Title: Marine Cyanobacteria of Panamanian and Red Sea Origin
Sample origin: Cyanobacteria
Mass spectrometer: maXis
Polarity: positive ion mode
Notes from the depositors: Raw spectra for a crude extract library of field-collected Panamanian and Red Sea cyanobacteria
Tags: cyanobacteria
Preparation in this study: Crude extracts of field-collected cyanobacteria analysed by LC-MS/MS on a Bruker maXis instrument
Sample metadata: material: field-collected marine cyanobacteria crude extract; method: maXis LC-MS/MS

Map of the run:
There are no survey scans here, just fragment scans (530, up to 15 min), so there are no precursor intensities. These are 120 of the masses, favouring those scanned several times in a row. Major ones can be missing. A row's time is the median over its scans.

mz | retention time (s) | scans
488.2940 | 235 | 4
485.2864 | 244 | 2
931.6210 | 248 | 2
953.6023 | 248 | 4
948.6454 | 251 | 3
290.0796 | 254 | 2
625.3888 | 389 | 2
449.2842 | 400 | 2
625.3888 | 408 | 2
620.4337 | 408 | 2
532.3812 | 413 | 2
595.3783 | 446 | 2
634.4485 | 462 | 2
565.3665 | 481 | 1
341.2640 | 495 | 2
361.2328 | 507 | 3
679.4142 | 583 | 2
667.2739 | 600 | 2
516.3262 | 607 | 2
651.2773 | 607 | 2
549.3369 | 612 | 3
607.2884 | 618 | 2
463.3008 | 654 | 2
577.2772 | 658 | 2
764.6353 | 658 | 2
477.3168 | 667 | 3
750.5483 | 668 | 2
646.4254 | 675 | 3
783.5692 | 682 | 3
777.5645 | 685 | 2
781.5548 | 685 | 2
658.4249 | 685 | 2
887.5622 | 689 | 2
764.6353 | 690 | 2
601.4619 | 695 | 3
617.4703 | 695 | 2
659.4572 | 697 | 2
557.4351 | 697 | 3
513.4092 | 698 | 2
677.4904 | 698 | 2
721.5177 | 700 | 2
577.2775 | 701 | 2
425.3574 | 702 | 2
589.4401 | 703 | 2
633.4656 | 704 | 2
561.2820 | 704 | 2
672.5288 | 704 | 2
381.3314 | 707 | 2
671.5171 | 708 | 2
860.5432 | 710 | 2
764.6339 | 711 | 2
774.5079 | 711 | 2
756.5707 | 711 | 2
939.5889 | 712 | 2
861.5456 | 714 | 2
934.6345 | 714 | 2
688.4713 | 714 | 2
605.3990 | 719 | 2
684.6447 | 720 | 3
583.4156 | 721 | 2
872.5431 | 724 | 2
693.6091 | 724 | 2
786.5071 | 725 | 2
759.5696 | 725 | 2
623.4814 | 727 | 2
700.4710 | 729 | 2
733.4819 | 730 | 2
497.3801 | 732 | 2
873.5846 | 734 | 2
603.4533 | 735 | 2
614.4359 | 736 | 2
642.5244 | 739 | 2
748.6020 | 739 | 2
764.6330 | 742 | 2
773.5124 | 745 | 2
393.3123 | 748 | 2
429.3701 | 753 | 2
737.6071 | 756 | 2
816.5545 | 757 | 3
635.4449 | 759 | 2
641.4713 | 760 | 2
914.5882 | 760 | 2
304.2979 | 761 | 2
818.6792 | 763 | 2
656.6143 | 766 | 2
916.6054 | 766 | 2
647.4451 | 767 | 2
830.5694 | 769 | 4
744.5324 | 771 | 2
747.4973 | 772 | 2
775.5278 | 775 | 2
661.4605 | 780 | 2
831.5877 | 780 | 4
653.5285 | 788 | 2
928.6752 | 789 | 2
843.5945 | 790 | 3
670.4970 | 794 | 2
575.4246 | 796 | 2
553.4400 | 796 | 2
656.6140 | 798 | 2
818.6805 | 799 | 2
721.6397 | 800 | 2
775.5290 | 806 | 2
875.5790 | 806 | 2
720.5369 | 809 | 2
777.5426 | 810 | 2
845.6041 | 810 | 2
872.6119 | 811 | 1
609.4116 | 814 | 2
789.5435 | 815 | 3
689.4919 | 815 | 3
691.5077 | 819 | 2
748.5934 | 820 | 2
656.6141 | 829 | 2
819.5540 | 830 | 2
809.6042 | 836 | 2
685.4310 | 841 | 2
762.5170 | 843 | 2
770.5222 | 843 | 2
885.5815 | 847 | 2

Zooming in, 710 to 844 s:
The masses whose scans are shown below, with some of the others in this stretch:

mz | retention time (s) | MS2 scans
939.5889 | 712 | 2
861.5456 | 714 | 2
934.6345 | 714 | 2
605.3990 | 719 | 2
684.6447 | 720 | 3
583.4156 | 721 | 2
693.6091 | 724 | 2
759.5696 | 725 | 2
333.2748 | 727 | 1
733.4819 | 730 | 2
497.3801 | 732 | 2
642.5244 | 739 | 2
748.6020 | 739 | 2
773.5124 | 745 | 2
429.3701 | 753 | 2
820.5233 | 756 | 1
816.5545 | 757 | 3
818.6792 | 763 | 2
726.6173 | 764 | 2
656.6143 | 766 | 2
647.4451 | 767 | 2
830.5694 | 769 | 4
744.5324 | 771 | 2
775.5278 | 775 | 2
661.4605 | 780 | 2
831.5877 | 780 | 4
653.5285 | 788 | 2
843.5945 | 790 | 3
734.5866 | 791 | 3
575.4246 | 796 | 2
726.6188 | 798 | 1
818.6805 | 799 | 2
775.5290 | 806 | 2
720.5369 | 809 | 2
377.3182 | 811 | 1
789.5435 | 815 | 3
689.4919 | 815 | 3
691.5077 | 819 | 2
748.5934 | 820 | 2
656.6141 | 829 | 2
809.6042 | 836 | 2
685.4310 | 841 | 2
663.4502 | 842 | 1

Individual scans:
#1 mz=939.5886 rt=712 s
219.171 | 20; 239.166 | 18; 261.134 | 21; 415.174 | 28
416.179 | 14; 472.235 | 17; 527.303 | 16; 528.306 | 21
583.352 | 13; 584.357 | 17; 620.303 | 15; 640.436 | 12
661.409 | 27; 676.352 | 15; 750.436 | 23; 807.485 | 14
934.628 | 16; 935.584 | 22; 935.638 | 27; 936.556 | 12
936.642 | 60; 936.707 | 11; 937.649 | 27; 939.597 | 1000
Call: Ion formula probably C56H84NaO10+. A better scan would help confirm this.
Ranked candidates for C56H84O10 [M+Na]+: 27% CC(C)(C)c1cc(CCC(=O)OCC(CO)(COC(=O)CCc2cc(C(C)(C)C)c(O)c(C(C)(C)C)c2)COC(=O)CCc2cc(C(C)(C)C)c(O)c(C(C)(C)C)c2)cc(C(C)(C)C)c1O; 5% COCC(COC(=O)CCc1cc(C(C)C)c(O)c(C(C)(C)C)c1)(COC(=O)CCc1cc(C(C)(C)C)c(O)c(C(C)(C)C)c1)COC(=O)CCc1cc(C(C)(C)C)c(O)c(C(C)(C)C)c1; 68% other
Peak assignments: 939.597 C56H84NaO10+ (precursor); 807.485 C49H68NaO8+; 239.166 C14H23O3+; 219.171 C13H24NaO+

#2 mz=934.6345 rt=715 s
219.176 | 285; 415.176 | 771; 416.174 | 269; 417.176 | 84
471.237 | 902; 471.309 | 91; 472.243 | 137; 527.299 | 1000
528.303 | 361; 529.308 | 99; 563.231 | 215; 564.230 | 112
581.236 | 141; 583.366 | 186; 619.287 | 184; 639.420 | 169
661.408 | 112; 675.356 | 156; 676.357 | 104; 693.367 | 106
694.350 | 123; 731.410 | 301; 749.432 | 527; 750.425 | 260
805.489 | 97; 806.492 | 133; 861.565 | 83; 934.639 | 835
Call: Ion formula probably C56H88NO10+. This ion alone may not settle the call.
Peak assignments: 934.639 C56H88NO10+ (precursor); 806.492 C47H68NO10+; 805.489 C48H69O10+; 750.425 C43H60NO10+; 749.432 C44H61O10+; 693.367 C40H53O10+; 661.408 C41H57O7+; 639.420 C39H59O7+; 583.366 C35H51O7+; 581.236 C32H37O10+; 527.299 C31H43O7+; 416.174 C22H26NO7+; 415.176 C23H27O7+; 219.176 C15H23O+

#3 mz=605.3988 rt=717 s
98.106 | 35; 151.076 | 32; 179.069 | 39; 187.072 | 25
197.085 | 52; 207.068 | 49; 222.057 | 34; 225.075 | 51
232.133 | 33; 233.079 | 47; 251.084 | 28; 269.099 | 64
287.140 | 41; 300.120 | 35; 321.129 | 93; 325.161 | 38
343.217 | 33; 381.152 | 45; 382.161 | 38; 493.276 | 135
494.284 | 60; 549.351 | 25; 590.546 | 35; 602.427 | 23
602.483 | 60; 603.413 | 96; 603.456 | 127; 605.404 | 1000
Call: C33H58NaO8+; most likely C33H58O8 as [M+Na]+. No structure assigned. A better scan would help confirm this.
Peak assignments: 605.404 C33H58NaO8+ (precursor); 493.276 C25H42NaO8+; 381.152 C17H26NaO8+; 187.072 C10H12NaO2+; 151.076 C9H11O2+

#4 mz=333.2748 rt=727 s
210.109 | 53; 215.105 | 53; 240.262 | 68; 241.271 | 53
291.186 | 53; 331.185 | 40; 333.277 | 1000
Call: Composition C20H38NaO2+; not identified further. This ion alone may not settle the call.

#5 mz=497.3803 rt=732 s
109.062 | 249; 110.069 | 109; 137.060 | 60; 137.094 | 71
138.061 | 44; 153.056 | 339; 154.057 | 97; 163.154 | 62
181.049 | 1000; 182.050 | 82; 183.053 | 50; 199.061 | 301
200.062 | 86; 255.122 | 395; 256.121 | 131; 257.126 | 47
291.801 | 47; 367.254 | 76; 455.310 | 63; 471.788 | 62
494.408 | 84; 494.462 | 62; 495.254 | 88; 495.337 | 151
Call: C29H53O6+; most likely C29H52O6 as [M+H]+. No structure assigned.
Peak assignments: 255.122 C13H19O5+; 199.061 C9H11O5+; 181.049 C9H9O4+; 153.056 C8H9O3+; 137.060 C8H9O2+

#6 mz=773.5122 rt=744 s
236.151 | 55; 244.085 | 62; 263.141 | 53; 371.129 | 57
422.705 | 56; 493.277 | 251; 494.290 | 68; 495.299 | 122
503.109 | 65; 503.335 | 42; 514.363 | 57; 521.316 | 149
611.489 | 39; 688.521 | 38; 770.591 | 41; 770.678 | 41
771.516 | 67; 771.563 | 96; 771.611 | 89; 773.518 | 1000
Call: Likely siloxane background ion. A better scan would help confirm this.

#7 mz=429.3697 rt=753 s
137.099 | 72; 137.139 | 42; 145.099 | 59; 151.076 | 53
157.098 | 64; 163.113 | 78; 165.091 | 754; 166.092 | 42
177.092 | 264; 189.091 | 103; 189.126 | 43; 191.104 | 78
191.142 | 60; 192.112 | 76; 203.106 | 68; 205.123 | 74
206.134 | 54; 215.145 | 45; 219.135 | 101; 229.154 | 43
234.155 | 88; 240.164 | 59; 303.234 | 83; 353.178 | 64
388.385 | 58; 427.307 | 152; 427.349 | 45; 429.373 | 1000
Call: C29H49O2+; most likely C29H48O2 as [M+H]+. No structure assigned.
Ranked candidates for C29H48O2 [M+H]+: 25% Cc1c(C)c2c(c(C)c1O)CCC(C)(C=CCC(C)CCCC(C)CCCC(C)C)O2; 4% Cc1c(C)c2c(c(C)c1O)CCC(C)(CCCC(C)CCCC(C)CCC1CC1C)O2; 3% C=C(C)C(CCC(C)CCCC(C)C)CCC1(C)CCc2c(C)c(O)c(C)c(C)c2O1; 68% other
Peak assignments: 429.373 C29H49O2+ (precursor); 303.234 C20H31O2+; 215.145 C15H19O+; 205.123 C13H17O2+; 203.106 C13H15O2+; 191.142 C13H19O+; 189.126 C13H17O+; 189.091 C12H13O2+; 177.092 C11H13O2+; 165.091 C10H13O2+; 163.113 C11H15O+; 151.076 C9H11O2+; 145.099 C11H13+

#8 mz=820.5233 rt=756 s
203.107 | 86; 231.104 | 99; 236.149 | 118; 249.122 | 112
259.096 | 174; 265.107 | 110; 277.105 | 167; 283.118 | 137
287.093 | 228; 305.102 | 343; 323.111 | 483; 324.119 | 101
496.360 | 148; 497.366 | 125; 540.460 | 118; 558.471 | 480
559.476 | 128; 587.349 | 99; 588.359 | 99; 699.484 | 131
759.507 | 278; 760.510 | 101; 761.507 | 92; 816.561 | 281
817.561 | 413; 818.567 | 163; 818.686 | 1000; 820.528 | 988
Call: Ion formula probably C44H76NaO12+. What was isolated is the M+1 isotope of that ion.

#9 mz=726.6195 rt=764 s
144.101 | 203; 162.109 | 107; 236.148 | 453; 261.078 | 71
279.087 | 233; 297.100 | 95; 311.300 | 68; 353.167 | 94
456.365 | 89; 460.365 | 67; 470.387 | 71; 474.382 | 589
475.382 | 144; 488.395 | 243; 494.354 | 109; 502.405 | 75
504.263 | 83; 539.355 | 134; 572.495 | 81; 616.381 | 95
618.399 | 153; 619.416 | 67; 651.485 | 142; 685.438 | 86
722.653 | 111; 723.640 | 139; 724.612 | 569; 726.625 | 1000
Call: Ion formula probably C43H84NO7+.

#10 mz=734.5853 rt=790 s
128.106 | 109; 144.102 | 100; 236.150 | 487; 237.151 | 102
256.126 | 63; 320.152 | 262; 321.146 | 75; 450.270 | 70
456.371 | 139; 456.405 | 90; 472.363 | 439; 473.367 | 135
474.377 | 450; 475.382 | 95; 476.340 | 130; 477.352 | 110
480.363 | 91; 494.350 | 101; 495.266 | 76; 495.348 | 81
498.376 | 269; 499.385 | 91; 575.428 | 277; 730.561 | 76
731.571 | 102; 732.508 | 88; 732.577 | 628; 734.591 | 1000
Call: Ion formula probably C42H81NNaO7+. This ion alone may not settle the call.
Peak assignments: 734.591 C42H81NNaO7+ (precursor); 575.428 C33H60NaO6+; 494.350 C26H49NNaO6+; 477.352 C27H50NaO5+; 476.340 C26H47NNaO5+; 474.377 C26H52NO6+; 456.405 C27H54NO4+; 236.150 C10H22NO5+; 144.102 C7H14NO2+; 128.106 C7H14NO+

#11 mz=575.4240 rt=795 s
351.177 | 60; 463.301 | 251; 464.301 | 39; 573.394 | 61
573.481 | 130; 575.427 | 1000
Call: C33H60NaO6+; most likely C33H60O6 as [M+Na]+. No structure assigned. A better scan would help confirm this.
Ranked candidates for C33H60O6 [M+Na]+: 19% tris(2-ethylhexyl) cyclohexane-1,2,4-tricarboxylate, CCCCC(CC)COC(=O)C1CCC(C(=O)OCC(CC)CCCC)C(C(=O)OCC(CC)CCCC)C1; 6% tris(2-ethylhexyl) cyclohexane-1,3,5-tricarboxylate, CCCCC(CC)COC(=O)C1CC(C(=O)OCC(CC)CCCC)CC(C(=O)OCC(CC)CCCC)C1; 75% other
Peak assignments: 575.427 C33H60NaO6+ (precursor); 463.301 C25H44NaO6+; 351.177 C17H28NaO6+

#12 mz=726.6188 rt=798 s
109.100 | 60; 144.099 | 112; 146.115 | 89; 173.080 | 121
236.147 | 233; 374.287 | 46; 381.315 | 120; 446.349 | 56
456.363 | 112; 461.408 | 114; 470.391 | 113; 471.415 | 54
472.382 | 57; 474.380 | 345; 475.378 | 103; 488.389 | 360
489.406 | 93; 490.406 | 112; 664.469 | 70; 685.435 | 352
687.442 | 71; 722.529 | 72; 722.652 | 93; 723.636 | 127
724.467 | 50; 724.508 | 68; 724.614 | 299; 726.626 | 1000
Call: Ion formula probably C43H84NO7+.

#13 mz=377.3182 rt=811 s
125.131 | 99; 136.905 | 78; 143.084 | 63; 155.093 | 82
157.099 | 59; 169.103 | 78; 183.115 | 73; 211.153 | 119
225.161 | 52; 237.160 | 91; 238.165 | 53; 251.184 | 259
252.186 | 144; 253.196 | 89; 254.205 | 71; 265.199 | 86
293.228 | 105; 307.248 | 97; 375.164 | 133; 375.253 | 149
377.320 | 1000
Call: Ion formula probably C28H41+.

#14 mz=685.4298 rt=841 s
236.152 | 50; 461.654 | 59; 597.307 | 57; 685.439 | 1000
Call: Composition C42H63NaO4P+; not identified further. This ion alone may not settle the call.

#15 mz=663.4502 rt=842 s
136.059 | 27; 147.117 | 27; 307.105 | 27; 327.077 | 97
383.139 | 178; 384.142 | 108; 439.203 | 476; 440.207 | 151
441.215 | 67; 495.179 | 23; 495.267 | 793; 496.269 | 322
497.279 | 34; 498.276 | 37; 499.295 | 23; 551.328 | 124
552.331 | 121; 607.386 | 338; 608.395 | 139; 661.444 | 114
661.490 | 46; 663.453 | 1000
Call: Likely Tris(2,4-di-tert-butylphenyl)phosphate, CC(C)(C)c1ccc(OP(=O)(Oc2ccc(C(C)(C)C)cc2C(C)(C)C)Oc2ccc(C(C)(C)C)cc2C(C)(C)C)c(C(C)(C)C)c1 (C42H63O4P, [M+H]+).
Ranked candidates for C42H63O4P [M+H]+: 73% Tris(2,4-di-tert-butylphenyl)phosphate, CC(C)(C)c1ccc(OP(=O)(Oc2ccc(C(C)(C)C)cc2C(C)(C)C)Oc2ccc(C(C)(C)C)cc2C(C)(C)C)c(C(C)(C)C)c1; 27% other
Peak assignments: 663.453 C42H64O4P+ (precursor); 607.386 C38H56O4P+ (loss of C4H8); 551.328 C34H48O4P+; 497.279 C30H42O4P+; 495.267 C30H40O4P+; 441.215 C26H34O4P+; 439.203 C26H32O4P+; 383.139 C22H24O4P+

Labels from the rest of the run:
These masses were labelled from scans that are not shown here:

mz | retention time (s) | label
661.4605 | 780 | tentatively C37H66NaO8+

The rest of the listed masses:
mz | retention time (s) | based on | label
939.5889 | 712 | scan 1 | tentatively C56H84NaO10+
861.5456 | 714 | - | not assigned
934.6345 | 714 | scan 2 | tentatively C56H88NO10+
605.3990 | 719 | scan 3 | probably C33H58O8 [M+Na]+
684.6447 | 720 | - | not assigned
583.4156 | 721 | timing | probably [M+H]+ of the molecule that gives 605.3990 (C33H58O8)
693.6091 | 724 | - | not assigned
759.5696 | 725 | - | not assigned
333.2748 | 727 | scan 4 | probably C20H38NaO2+
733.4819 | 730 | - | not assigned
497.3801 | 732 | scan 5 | probably C29H52O6 [M+H]+
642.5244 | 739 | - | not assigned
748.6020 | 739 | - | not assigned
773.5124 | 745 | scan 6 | probably a siloxane background ion
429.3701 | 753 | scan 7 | probably C29H48O2 [M+H]+
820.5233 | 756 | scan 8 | perhaps an isotope peak of C44H76NaO12+
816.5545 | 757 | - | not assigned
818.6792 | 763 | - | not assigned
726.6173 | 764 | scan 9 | tentatively C43H84NO7+
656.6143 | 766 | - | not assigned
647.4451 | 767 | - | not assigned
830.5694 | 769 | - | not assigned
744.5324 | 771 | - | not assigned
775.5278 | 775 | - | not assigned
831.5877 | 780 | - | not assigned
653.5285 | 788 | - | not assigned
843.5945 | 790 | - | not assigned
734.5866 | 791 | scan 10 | tentatively C42H81NNaO7+
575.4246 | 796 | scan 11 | probably C33H60O6 [M+Na]+
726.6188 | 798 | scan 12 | tentatively C43H84NO7+
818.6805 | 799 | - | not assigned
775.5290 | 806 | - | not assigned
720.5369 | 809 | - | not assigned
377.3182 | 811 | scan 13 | tentatively C28H41+
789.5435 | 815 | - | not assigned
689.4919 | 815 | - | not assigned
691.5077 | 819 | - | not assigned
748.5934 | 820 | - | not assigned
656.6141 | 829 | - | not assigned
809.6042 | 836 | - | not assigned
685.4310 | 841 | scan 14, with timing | probably [M+Na]+ of the molecule that gives 663.4502 (likely Tris(2,4-di-tert-butylphenyl)phosphate), usually a lab contaminant
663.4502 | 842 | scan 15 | likely Tris(2,4-di-tert-butylphenyl)phosphate, C42H63O4P [M+H]+, usually a lab contaminant

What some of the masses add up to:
- At 719 s, 2 masses probably come from one molecule, C33H58O8: 605.3990 [M+Na]+ and 583.4156 [M+H]+.
- At 842 s, 2 masses probably come from one molecule, likely Tris(2,4-di-tert-butylphenyl)phosphate (C42H63O4P), usually a lab contaminant: 663.4502 [M+H]+ and 685.4310 [M+Na]+.